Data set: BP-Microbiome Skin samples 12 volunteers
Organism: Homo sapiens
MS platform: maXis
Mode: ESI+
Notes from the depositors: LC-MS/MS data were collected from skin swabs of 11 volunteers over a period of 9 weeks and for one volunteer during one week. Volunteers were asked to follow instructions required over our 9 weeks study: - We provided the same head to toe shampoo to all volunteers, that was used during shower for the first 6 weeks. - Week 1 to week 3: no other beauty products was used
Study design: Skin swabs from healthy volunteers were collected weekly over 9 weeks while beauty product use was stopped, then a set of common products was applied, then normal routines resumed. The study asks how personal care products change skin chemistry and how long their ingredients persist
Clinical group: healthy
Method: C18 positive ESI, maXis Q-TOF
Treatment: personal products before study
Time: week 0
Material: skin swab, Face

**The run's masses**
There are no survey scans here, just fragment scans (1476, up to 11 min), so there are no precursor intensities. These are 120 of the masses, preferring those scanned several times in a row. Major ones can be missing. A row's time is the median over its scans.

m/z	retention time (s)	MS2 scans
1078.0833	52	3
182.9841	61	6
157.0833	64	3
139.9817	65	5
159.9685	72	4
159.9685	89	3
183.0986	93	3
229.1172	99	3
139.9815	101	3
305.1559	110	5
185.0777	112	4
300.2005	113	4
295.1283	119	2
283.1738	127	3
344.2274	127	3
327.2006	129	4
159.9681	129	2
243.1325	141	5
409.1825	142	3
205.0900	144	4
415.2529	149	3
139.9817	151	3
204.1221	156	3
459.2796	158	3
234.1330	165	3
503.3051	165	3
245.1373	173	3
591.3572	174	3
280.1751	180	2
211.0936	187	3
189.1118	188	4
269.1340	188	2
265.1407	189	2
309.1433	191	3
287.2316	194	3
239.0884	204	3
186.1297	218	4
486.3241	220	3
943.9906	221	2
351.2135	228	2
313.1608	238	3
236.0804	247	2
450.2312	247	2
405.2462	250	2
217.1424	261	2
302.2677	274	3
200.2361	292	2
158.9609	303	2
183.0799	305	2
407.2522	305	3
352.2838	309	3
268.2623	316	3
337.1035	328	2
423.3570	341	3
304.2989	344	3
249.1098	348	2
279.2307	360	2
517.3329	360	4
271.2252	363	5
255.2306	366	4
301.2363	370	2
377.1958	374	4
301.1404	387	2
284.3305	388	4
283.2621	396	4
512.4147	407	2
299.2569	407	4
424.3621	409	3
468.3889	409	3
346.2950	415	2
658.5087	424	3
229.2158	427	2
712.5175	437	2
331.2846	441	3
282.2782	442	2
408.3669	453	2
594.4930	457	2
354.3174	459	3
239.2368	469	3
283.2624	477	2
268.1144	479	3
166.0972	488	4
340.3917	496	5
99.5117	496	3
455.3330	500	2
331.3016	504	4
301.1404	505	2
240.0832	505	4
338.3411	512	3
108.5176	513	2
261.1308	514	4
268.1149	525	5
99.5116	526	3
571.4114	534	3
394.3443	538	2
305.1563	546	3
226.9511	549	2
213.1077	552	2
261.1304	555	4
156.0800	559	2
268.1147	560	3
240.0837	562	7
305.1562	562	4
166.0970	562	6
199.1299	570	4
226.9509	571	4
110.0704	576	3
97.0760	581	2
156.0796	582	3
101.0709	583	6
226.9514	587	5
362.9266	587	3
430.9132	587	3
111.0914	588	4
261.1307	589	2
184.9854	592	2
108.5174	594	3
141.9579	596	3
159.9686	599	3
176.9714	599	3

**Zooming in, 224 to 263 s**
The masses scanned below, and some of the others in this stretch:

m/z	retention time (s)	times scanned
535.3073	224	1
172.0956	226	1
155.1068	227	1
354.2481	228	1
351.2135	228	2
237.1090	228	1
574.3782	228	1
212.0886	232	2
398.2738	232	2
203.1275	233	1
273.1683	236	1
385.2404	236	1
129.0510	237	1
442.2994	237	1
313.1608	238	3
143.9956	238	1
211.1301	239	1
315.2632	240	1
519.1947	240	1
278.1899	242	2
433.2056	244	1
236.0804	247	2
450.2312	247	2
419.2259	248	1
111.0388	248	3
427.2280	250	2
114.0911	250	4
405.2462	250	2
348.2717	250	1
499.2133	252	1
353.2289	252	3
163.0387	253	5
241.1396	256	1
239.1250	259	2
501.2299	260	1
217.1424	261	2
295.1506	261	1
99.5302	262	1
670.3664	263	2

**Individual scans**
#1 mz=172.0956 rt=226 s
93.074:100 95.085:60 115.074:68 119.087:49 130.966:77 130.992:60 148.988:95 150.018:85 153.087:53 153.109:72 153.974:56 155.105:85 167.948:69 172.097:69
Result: Best ion formula, uncertain: C8H14NO3+. A better scan would help confirm this. Much of the strong signal is not assigned to this ion.

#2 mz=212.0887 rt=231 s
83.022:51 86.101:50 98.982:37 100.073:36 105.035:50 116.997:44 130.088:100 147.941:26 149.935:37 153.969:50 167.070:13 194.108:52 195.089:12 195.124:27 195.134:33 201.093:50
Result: Best ion formula, uncertain: C8H15NNaO4+. This ion alone may not settle the call.

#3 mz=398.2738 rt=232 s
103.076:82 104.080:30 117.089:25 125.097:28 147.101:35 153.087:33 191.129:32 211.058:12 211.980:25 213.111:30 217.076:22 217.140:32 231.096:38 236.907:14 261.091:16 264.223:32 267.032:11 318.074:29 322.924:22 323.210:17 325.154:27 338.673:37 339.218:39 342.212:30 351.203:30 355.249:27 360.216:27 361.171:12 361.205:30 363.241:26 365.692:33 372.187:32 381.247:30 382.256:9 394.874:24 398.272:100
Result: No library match. Formula: undetermined. Neutral losses: NH3 to 381.247, C4H8 to 342.212.

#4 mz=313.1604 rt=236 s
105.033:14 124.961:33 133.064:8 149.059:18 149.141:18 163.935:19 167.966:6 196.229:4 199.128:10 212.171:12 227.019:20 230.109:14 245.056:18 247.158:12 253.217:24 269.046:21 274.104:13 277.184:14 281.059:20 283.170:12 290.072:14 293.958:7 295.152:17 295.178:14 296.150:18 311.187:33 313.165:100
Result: Best ion formula, uncertain: C14H26NaO6+. This ion alone may not settle the call. Much of the strong signal is not assigned to this ion.

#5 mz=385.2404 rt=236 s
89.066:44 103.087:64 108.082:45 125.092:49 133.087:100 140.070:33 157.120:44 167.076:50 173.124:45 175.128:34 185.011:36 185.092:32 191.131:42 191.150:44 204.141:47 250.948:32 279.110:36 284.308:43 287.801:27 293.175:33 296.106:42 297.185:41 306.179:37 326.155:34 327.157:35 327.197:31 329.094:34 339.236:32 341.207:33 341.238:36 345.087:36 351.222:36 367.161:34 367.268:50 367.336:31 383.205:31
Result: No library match. Formula: undetermined. Neutral losses: CH2O2 to 339.236. Low-mass fragments fit 108.082 C7H10N+, 103.087 C4H11N2O+.

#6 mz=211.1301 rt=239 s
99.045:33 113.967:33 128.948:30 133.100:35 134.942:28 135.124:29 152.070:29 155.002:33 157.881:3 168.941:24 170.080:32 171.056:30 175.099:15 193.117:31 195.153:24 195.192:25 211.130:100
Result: Best ion formula, uncertain: C10H20NaO3+. This ion alone may not settle the call. Much of the strong signal is not assigned to this ion.

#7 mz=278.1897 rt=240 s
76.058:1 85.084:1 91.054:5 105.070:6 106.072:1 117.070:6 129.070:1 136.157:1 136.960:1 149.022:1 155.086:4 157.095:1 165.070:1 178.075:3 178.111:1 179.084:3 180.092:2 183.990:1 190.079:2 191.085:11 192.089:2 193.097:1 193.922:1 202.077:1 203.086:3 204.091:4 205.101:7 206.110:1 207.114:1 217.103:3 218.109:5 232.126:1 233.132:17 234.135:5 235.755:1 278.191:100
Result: Composition C20H24N+; not identified further. Likely class: Dibenzocycloheptenes.
Peak formulas, by exact mass:
91.054: C7H7+ (loss of C13H17N)
105.070: C8H9+ (loss of C12H15N)
117.070: C9H9+ (loss of C11H15N)
129.070: C10H9+ (loss of C10H15N)
155.086: C12H11+ (loss of C8H13N)
165.070: C13H9+ (loss of C7H15N)
179.084: C14H11+ (loss of C6H13N)
191.085: C15H11+ (loss of C5H13N)
205.101: C16H13+ (loss of C4H11N)
233.132: C18H17+ (loss of C2H7N)
278.191: C20H24N+ precursor

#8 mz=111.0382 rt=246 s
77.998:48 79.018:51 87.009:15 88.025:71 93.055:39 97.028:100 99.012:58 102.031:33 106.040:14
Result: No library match. Formula: undetermined.

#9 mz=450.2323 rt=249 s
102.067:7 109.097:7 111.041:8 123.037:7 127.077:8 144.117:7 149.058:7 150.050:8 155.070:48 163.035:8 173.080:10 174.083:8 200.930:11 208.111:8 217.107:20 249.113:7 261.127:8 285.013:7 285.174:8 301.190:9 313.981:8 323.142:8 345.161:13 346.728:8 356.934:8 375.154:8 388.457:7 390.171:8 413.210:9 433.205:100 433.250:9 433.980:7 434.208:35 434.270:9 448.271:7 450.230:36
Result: [M+NH4]+ of C20H32O10; best candidate, uncertain: 1,4,7,14,17,20-hexaoxacyclohexacosane-8,13,21,26-tetrone, O=C1CCCCC(=O)OCCOCCOC(=O)CCCCC(=O)OCCOCCO1. Likely class: Carboxylic acids and derivatives. A better scan would help confirm this.
Peak formulas, by exact mass:
127.077: C7H11O2+
149.058: C9H9O2+
155.070: C8H11O3+
173.080: C8H13O4+
208.111: C15H14N+
217.107: C10H17O5+
433.205: C20H33O10+ (loss of NH3)
450.230: C20H36NO10+ precursor
Candidates for C20H32O10 [M+NH4]+, with the chance of each:
1,4,7,14,17,20-hexaoxacyclohexacosane-8,13,21,26-tetrone, O=C1CCCCC(=O)OCCOCCOC(=O)CCCCC(=O)OCCOCCO1 0.67
not listed 0.33

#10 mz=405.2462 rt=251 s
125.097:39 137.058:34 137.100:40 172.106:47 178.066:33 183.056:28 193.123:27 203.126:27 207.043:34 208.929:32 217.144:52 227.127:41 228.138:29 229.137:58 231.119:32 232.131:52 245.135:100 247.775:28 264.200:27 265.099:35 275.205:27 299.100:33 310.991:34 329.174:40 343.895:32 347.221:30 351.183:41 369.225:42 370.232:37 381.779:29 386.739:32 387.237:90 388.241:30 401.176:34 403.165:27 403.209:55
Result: Best ion formula, uncertain: C21H35F2O5+. A better scan would help confirm this.

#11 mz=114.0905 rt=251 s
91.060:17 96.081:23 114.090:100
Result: Composition C6H12NO+; not identified further. A better scan would help confirm this.
Peak formulas, by exact mass:
96.081: C6H10N+ (loss of H2O)
114.090: C6H12NO+ precursor

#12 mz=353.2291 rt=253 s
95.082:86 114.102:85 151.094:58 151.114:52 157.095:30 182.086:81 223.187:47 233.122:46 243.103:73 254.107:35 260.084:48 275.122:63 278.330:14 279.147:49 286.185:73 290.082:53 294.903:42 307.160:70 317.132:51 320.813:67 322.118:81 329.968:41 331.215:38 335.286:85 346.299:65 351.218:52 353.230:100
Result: Best ion formula, uncertain: C18H34NaO5+. This ion alone may not settle the call. Much of the strong signal is not assigned to this ion.

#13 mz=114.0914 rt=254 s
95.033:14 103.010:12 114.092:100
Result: Best ion formula, uncertain: C6H12NO+. A better scan would help confirm this.

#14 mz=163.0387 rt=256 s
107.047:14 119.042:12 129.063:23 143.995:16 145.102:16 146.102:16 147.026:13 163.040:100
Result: Best ion formula, uncertain: C9H7O3+.

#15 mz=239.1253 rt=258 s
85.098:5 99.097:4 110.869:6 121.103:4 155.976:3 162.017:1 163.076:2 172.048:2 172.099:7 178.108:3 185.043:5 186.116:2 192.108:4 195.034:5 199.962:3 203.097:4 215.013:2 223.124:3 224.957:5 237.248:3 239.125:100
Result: Composition C11H20NaO4+; not identified further. This ion alone may not settle the call.

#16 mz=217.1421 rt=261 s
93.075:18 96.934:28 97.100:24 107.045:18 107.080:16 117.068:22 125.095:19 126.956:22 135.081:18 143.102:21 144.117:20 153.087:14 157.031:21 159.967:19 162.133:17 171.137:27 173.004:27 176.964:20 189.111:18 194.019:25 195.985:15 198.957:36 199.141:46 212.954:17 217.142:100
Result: Composition C11H21O4+; not identified further. A better scan would help confirm this. Much of the strong signal is not assigned to this ion.

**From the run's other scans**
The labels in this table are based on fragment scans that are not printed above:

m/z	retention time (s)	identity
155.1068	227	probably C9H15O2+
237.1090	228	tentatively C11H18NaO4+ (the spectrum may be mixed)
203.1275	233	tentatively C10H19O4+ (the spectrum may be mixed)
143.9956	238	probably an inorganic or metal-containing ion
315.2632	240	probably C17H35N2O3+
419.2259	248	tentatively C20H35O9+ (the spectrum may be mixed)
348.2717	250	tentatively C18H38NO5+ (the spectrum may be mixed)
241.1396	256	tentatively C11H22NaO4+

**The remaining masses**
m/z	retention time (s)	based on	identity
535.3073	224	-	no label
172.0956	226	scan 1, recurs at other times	tentatively C8H14NO3+ (the spectrum may be mixed) (perhaps background, or a peak's tail)
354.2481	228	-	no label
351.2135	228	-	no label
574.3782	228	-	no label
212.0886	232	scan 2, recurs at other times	tentatively C8H15NNaO4+ (perhaps background, or a peak's tail)
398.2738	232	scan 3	no label
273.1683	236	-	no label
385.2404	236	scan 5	no label
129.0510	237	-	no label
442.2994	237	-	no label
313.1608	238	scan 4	tentatively C14H26NaO6+ (the spectrum may be mixed)
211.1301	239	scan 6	tentatively C10H20NaO3+ (the spectrum may be mixed)
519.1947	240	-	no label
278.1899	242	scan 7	C20H24N+
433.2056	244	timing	probably [M+H]+ of the molecule that gives 450.2312 (C20H32O10), usually a lab contaminant
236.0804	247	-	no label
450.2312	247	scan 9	tentatively 1,4,7,14,17,20-hexaoxacyclohexacosane-8,13,21,26-tetrone, C20H32O10 [M+NH4]+, usually a lab contaminant
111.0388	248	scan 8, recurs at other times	no label (perhaps background, or a peak's tail)
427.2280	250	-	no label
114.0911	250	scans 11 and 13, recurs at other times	probably C6H12NO+ (perhaps background, or a peak's tail)
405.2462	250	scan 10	tentatively C21H35F2O5+
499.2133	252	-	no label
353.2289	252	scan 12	tentatively C18H34NaO5+ (the spectrum may be mixed)
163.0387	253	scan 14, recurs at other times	tentatively C9H7O3+ (perhaps background, or a peak's tail)
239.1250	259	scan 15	probably C11H20NaO4+
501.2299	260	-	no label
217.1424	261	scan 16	probably C11H21O4+ (the spectrum may be mixed)
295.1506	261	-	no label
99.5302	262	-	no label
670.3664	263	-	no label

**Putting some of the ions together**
- At 247 s, 2 masses probably come from one molecule, tentatively 1,4,7,14,17,20-hexaoxacyclohexacosane-8,13,21,26-tetrone (C20H32O10), usually a lab contaminant: 450.2312 [M+NH4]+ and 433.2056 [M+H]+.